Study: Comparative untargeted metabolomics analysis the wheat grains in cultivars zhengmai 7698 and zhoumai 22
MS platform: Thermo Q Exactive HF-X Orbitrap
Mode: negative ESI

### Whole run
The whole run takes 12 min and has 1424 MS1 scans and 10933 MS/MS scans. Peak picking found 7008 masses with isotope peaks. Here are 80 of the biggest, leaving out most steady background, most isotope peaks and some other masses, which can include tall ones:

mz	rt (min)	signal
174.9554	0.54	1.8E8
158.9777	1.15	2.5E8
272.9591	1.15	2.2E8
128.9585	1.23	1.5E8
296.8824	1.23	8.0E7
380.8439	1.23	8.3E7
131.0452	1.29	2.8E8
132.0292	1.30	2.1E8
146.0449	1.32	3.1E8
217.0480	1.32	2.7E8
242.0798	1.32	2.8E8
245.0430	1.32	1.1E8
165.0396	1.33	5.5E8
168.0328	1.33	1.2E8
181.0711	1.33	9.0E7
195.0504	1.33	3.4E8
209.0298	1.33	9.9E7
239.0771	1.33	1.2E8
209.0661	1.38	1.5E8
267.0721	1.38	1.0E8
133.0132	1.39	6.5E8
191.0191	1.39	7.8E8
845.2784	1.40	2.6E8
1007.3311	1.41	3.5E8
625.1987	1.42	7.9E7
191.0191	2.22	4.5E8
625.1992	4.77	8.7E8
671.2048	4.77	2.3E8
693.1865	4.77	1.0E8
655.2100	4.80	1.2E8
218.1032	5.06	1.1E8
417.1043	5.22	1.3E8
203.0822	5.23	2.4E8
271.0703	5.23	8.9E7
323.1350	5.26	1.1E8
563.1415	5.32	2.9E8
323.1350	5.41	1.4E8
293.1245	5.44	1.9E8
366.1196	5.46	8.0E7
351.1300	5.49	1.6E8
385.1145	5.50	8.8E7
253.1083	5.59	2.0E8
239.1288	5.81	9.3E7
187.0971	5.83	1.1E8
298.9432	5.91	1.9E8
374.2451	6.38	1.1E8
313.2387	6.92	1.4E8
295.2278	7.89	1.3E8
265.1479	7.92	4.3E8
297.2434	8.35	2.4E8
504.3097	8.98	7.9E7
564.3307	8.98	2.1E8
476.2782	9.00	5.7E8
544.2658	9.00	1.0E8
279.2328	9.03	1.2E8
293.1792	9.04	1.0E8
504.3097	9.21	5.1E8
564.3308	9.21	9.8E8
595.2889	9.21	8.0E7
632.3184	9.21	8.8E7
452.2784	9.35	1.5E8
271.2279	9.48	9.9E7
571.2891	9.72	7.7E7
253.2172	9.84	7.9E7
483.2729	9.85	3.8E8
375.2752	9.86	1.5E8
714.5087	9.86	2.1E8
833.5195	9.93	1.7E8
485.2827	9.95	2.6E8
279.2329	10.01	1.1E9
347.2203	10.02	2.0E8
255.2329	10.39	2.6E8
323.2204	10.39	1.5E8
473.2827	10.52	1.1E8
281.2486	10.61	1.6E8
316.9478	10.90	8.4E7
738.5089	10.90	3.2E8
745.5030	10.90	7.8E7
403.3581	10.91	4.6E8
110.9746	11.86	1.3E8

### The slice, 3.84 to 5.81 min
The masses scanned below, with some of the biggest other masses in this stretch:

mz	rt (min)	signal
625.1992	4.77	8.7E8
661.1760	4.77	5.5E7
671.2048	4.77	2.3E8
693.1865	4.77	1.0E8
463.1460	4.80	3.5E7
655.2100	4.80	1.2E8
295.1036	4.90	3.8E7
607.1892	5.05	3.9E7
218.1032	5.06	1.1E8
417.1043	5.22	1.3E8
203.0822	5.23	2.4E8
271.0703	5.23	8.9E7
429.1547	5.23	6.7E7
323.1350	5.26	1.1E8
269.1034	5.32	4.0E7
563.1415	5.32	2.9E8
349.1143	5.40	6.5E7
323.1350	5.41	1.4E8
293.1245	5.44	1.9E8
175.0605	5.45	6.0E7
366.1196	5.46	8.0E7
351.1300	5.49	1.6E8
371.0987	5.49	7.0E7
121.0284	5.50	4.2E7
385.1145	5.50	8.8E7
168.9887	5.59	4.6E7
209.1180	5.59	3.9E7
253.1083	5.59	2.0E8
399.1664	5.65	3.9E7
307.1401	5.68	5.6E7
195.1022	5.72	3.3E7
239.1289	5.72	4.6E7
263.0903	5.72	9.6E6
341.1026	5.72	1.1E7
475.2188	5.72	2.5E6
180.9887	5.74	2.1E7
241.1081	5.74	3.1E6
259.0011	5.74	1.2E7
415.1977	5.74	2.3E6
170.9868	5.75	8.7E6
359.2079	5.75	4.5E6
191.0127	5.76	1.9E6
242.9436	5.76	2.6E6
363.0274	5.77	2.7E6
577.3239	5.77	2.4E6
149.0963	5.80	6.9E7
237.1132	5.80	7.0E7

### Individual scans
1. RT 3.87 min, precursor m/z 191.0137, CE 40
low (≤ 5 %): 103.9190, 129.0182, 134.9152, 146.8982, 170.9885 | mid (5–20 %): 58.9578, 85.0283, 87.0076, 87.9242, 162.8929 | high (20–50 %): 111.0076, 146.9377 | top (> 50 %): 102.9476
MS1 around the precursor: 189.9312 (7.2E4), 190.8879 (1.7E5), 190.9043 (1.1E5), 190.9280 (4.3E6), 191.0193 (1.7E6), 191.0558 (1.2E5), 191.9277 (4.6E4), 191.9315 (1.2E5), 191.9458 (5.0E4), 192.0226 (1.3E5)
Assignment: No formula scored well. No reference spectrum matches. The spectrum may be mixed.

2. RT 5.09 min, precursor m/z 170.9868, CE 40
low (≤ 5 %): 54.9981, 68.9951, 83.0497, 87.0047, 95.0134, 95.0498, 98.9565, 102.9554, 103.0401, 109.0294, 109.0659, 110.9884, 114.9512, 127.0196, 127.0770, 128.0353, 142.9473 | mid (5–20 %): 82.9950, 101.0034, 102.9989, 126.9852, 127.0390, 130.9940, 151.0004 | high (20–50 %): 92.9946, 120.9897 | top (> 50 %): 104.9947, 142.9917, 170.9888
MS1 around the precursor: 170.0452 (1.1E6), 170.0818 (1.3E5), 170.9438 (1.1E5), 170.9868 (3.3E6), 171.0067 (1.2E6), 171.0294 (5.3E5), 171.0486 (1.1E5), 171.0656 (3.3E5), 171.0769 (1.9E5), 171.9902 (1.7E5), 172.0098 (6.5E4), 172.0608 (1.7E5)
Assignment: Losses from the precursor: CO to 142.9917. No formula scored well. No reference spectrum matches.

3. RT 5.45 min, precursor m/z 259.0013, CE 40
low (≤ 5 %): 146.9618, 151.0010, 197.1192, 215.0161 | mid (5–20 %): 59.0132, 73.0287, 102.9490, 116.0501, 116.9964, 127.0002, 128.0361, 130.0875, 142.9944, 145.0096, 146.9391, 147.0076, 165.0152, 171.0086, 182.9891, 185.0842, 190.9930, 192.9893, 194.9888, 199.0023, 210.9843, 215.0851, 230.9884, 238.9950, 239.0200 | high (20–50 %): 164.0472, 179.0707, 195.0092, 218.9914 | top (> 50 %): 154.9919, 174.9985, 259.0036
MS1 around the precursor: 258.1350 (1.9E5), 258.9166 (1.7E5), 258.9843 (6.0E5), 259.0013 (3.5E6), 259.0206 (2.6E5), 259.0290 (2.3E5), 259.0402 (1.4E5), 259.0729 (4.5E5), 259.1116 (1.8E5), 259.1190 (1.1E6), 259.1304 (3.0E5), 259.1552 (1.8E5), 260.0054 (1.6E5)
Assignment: No formula scored well. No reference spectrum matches. The spectrum may be mixed.

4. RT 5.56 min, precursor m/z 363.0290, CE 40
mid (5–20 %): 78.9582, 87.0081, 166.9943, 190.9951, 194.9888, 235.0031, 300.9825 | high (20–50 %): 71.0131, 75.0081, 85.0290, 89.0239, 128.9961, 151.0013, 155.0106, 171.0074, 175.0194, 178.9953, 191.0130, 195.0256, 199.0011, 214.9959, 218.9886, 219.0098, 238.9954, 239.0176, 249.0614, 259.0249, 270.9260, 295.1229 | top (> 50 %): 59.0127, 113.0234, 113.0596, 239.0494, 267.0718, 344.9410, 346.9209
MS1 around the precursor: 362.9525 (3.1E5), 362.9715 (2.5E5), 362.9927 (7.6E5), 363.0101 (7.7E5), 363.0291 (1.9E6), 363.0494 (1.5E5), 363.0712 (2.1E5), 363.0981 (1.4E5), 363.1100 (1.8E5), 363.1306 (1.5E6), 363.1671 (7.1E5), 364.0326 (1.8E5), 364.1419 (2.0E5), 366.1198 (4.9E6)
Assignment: No formula scored well. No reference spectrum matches. The spectrum may be mixed.

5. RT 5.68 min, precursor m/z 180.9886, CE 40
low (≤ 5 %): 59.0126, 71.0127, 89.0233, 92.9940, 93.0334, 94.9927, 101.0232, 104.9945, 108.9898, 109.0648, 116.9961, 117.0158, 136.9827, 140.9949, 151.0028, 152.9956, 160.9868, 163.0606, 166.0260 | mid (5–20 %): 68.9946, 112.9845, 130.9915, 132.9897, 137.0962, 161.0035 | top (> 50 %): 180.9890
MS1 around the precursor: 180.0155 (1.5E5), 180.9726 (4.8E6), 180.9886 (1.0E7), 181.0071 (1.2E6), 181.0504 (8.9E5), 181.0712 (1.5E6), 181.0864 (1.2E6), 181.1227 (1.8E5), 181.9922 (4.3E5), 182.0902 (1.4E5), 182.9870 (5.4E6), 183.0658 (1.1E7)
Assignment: Best ion formula, uncertain: C4F7-. Another ion of the same compound would help confirm this.

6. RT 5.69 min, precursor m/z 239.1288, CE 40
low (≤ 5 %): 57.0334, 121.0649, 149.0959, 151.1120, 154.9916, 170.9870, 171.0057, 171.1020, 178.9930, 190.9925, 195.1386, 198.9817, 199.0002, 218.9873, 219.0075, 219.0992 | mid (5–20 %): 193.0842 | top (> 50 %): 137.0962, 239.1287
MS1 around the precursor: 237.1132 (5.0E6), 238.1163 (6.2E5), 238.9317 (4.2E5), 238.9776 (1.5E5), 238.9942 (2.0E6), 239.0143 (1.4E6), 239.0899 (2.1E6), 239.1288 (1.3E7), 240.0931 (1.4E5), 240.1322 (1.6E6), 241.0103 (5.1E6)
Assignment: Ion C13H19O4-, likely [M-H]- of C13H20O4; structure open. A better scan would help confirm this. Confidence 0.93.

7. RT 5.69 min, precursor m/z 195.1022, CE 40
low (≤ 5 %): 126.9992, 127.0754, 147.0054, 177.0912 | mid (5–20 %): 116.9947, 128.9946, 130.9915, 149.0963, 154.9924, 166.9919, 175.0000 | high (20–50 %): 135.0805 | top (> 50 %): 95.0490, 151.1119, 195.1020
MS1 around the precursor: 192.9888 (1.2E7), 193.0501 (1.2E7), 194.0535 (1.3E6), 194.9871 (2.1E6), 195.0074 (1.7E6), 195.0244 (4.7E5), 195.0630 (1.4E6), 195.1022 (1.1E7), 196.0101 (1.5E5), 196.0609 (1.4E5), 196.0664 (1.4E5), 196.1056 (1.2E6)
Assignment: Losses from the precursor: CO2 to 151.1119, C2H4O2 to 135.0805. Fragment formulas: 151.1119 C10H15O-, 149.0963 C10H13O-, 135.0805 C9H11O-, 95.0490 C6H7O-. Best ion formula, uncertain: C11H15O3-. Confidence 0.61.

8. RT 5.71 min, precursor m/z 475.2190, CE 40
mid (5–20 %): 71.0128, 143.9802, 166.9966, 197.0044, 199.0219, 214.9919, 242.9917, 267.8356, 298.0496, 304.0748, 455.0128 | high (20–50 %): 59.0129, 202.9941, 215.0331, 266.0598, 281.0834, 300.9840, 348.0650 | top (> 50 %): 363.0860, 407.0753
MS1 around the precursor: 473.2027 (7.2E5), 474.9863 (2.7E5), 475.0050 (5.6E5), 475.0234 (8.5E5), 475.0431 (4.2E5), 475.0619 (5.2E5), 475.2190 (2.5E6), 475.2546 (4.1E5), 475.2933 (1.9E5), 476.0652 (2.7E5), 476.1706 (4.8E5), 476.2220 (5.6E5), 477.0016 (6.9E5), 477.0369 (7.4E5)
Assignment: No formula scored well. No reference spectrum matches. The spectrum may be mixed.

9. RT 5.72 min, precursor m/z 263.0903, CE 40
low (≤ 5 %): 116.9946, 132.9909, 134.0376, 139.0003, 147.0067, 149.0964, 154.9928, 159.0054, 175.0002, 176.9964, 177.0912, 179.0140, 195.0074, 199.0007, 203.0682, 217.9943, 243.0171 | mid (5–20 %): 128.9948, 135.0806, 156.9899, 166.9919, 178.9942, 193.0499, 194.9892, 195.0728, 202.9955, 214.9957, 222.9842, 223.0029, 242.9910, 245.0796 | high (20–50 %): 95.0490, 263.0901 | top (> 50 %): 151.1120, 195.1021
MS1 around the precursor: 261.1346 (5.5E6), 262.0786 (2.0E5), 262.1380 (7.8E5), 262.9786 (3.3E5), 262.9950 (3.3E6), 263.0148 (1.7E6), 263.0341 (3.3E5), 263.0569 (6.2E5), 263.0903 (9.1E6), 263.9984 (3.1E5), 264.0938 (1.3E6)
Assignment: Appears at about the same time as scan 7, and the two masses fit one molecule, C11H16O3, as [M-H]- there and [M-H+HCOONa]- here. From this scan alone: Peaks explained: 193.0499 C10H9O4-, 135.0806 C9H11O-, 95.0490 C6H7O-. Best ion formula, uncertain: C14H15O5-. Confidence 0.74.

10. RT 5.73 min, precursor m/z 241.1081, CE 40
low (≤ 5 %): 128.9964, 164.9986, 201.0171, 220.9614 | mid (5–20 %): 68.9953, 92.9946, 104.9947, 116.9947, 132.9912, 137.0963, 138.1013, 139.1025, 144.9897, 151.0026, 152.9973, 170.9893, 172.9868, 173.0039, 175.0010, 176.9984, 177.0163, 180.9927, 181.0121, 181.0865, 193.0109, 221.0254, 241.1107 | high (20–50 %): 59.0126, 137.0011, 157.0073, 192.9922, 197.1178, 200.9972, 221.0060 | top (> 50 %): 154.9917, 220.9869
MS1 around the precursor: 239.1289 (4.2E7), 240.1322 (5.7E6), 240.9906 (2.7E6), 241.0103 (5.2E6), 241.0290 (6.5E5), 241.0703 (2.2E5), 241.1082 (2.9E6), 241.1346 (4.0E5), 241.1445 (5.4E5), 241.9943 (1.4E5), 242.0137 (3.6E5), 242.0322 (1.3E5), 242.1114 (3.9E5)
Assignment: Appears at about the same time as scan 7, and together they fit one molecule, C11H16O3, as [M-H]- there and [M+HCOO]- here. The ion is then C12H17O5-.

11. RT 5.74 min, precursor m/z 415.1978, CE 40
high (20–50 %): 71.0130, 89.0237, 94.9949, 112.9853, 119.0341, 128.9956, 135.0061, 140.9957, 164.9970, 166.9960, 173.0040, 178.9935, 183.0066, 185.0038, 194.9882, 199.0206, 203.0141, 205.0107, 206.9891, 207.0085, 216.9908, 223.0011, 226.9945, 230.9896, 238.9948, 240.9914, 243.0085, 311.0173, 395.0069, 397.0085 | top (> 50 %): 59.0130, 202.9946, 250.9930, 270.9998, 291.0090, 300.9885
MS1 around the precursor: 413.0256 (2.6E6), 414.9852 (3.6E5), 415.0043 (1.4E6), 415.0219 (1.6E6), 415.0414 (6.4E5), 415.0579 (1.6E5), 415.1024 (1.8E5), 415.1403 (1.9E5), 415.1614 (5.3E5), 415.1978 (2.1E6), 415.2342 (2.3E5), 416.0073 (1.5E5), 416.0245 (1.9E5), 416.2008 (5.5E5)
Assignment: Assigned ions: 119.0341 C4H7O4-, 89.0237 C3H5O3-, 71.0130 C3H3O2-, 59.0130 C2H3O2-. Best ion formula, uncertain: C20H31O9-. Some main peaks are unassigned, so the spectrum may be mixed. The spectrum may be mixed.

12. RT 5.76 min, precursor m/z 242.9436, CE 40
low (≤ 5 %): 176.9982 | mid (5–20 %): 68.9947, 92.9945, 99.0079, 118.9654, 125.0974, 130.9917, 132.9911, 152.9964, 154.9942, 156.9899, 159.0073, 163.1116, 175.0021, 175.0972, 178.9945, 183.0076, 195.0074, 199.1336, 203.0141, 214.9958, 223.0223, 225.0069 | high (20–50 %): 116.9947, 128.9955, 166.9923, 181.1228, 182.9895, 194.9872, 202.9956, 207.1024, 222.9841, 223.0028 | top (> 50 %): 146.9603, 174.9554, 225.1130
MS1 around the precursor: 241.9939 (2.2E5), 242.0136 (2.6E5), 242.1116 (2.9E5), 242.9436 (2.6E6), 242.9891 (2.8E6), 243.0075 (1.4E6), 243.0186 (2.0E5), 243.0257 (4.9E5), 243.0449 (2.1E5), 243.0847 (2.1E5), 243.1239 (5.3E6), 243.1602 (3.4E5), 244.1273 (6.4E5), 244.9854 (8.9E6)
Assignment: No formula scored well. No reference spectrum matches. The spectrum may be mixed.

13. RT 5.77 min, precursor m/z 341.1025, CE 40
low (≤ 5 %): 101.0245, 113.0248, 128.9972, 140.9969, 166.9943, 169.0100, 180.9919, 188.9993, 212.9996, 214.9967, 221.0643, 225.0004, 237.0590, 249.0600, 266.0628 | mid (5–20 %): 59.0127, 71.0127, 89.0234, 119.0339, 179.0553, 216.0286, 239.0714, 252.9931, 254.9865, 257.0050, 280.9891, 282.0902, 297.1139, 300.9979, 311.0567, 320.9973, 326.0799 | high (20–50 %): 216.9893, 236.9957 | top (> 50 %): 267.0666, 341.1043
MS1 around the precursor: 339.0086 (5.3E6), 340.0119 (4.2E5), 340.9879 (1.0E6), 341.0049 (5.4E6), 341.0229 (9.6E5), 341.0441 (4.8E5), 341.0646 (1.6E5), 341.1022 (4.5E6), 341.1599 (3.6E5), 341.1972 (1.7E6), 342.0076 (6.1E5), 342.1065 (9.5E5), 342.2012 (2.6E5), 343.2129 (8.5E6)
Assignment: No formula scored well. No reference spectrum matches. The spectrum may be mixed.

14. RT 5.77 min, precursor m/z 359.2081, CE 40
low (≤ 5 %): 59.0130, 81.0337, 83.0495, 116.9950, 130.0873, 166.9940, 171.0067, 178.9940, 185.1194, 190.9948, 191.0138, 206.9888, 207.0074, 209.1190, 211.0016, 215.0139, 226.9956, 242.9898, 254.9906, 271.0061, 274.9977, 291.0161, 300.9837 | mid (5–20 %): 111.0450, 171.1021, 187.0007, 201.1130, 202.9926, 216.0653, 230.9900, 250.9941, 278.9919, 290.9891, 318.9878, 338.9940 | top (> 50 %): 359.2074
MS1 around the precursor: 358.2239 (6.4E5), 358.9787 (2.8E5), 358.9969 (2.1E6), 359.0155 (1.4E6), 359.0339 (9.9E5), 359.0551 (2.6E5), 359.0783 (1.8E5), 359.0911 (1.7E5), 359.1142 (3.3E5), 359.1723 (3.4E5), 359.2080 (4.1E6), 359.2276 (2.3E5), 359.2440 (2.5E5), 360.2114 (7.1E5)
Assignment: Assigned product ions: 171.1021 C9H15O3-, 111.0450 C6H7O2-, 83.0495 C5H7O-, 81.0337 C5H5O-. Best ion formula, uncertain: C18H31O7-. The spectrum may be mixed.

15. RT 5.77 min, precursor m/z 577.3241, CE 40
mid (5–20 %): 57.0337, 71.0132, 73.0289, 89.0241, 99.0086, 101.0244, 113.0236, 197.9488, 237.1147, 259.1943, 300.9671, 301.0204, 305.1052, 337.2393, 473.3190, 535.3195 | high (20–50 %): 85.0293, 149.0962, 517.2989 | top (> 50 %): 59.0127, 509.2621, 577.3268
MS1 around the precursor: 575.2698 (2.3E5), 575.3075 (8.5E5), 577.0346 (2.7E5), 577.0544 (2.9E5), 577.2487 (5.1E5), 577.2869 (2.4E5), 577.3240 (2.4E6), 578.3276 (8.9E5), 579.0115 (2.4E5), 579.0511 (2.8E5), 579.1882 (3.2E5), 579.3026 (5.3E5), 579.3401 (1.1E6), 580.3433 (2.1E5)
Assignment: Losses from the precursor: C2H4O2 to 517.2989. Ranked ion formulas (unconfirmed): C29H45N4O8-, score 0.18. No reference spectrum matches.

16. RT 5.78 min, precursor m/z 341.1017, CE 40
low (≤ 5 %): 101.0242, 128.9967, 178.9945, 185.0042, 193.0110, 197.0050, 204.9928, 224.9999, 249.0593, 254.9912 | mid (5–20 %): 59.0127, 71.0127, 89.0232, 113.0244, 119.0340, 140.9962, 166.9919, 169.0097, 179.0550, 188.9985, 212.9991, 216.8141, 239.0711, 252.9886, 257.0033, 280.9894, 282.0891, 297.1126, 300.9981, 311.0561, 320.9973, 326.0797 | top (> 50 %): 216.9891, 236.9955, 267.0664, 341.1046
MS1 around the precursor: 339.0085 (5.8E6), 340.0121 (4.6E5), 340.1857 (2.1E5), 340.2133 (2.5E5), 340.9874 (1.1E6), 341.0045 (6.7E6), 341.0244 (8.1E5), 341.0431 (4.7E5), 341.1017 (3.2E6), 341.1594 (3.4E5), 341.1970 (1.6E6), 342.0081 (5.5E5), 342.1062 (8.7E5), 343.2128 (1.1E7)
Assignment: No formula scored well. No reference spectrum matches. The spectrum may be mixed.

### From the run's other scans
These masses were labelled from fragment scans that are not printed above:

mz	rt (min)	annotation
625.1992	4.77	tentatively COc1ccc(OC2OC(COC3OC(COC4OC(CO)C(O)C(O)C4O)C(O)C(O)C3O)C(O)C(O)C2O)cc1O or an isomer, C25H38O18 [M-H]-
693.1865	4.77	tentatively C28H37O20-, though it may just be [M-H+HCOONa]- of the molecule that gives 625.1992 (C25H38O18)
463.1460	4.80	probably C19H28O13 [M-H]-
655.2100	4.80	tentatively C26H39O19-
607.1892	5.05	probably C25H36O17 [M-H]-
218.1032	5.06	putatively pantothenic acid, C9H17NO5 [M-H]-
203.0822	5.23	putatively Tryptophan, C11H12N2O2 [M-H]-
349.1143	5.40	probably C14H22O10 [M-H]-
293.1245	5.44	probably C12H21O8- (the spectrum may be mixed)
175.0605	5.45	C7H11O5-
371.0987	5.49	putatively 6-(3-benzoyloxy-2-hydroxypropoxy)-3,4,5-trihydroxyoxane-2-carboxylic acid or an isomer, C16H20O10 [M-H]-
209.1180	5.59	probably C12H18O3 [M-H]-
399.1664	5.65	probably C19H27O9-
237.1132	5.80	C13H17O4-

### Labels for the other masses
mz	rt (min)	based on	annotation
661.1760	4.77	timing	probably [M+Cl]- of the molecule that gives 625.1992 (C25H38O18)
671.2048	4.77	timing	probably [M+HCOO]- of the molecule that gives 625.1992 (C25H38O18)
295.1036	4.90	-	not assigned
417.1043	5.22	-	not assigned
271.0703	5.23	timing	probably [M-H+HCOONa]- of the molecule that gives 203.0822 (putatively Tryptophan)
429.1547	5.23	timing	probably [2M+Na-2H]- of the molecule that gives 203.0822 (putatively Tryptophan)
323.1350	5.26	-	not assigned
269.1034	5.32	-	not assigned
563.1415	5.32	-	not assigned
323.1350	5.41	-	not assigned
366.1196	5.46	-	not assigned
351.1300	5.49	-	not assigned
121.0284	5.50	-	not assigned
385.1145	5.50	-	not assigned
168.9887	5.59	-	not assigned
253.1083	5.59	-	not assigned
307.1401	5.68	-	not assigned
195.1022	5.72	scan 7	tentatively C11H15O3-, which with 241.1081 and 263.0903 fits [M-H]- of C11H16O3
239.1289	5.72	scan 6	probably C13H20O4 [M-H]-
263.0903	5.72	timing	probably [M-H+HCOONa]- of the molecule that gives 195.1022 (tentatively C11H16O3)
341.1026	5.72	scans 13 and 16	not assigned
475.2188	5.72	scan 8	not assigned
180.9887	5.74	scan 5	tentatively C4F7-
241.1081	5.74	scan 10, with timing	probably [M+HCOO]- of the molecule that gives 195.1022 (tentatively C11H16O3)
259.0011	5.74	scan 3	not assigned
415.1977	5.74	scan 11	tentatively C20H31O9- (the spectrum may be mixed)
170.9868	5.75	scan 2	not assigned
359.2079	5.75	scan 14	tentatively C18H31O7- (the spectrum may be mixed)
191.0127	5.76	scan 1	not assigned
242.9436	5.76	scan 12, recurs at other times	not assigned (perhaps background, or a peak's tail)
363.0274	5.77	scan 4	not assigned
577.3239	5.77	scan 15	not assigned
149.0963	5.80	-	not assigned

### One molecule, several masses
- At 4.77 min, 3 masses probably come from one molecule, tentatively COc1ccc(OC2OC(COC3OC(COC4OC(CO)C(O)C(O)C4O)C(O)C(O)C3O)C(O)C(O)C2O)cc1O or an isomer (C25H38O18): 625.1992 [M-H]-, 671.2048 [M+HCOO]- and 661.1760 [M+Cl]-.
- At 5.23 min, 3 masses probably come from one molecule, putatively Tryptophan (C11H12N2O2): 203.0822 [M-H]-, 271.0703 [M-H+HCOONa]- and 429.1547 [2M+Na-2H]-.
- At 5.72 min, 3 masses probably come from one molecule, C11H16O3: 195.1022 [M-H]-, 241.1081 [M+HCOO]- and 263.0903 [M-H+HCOONa]-.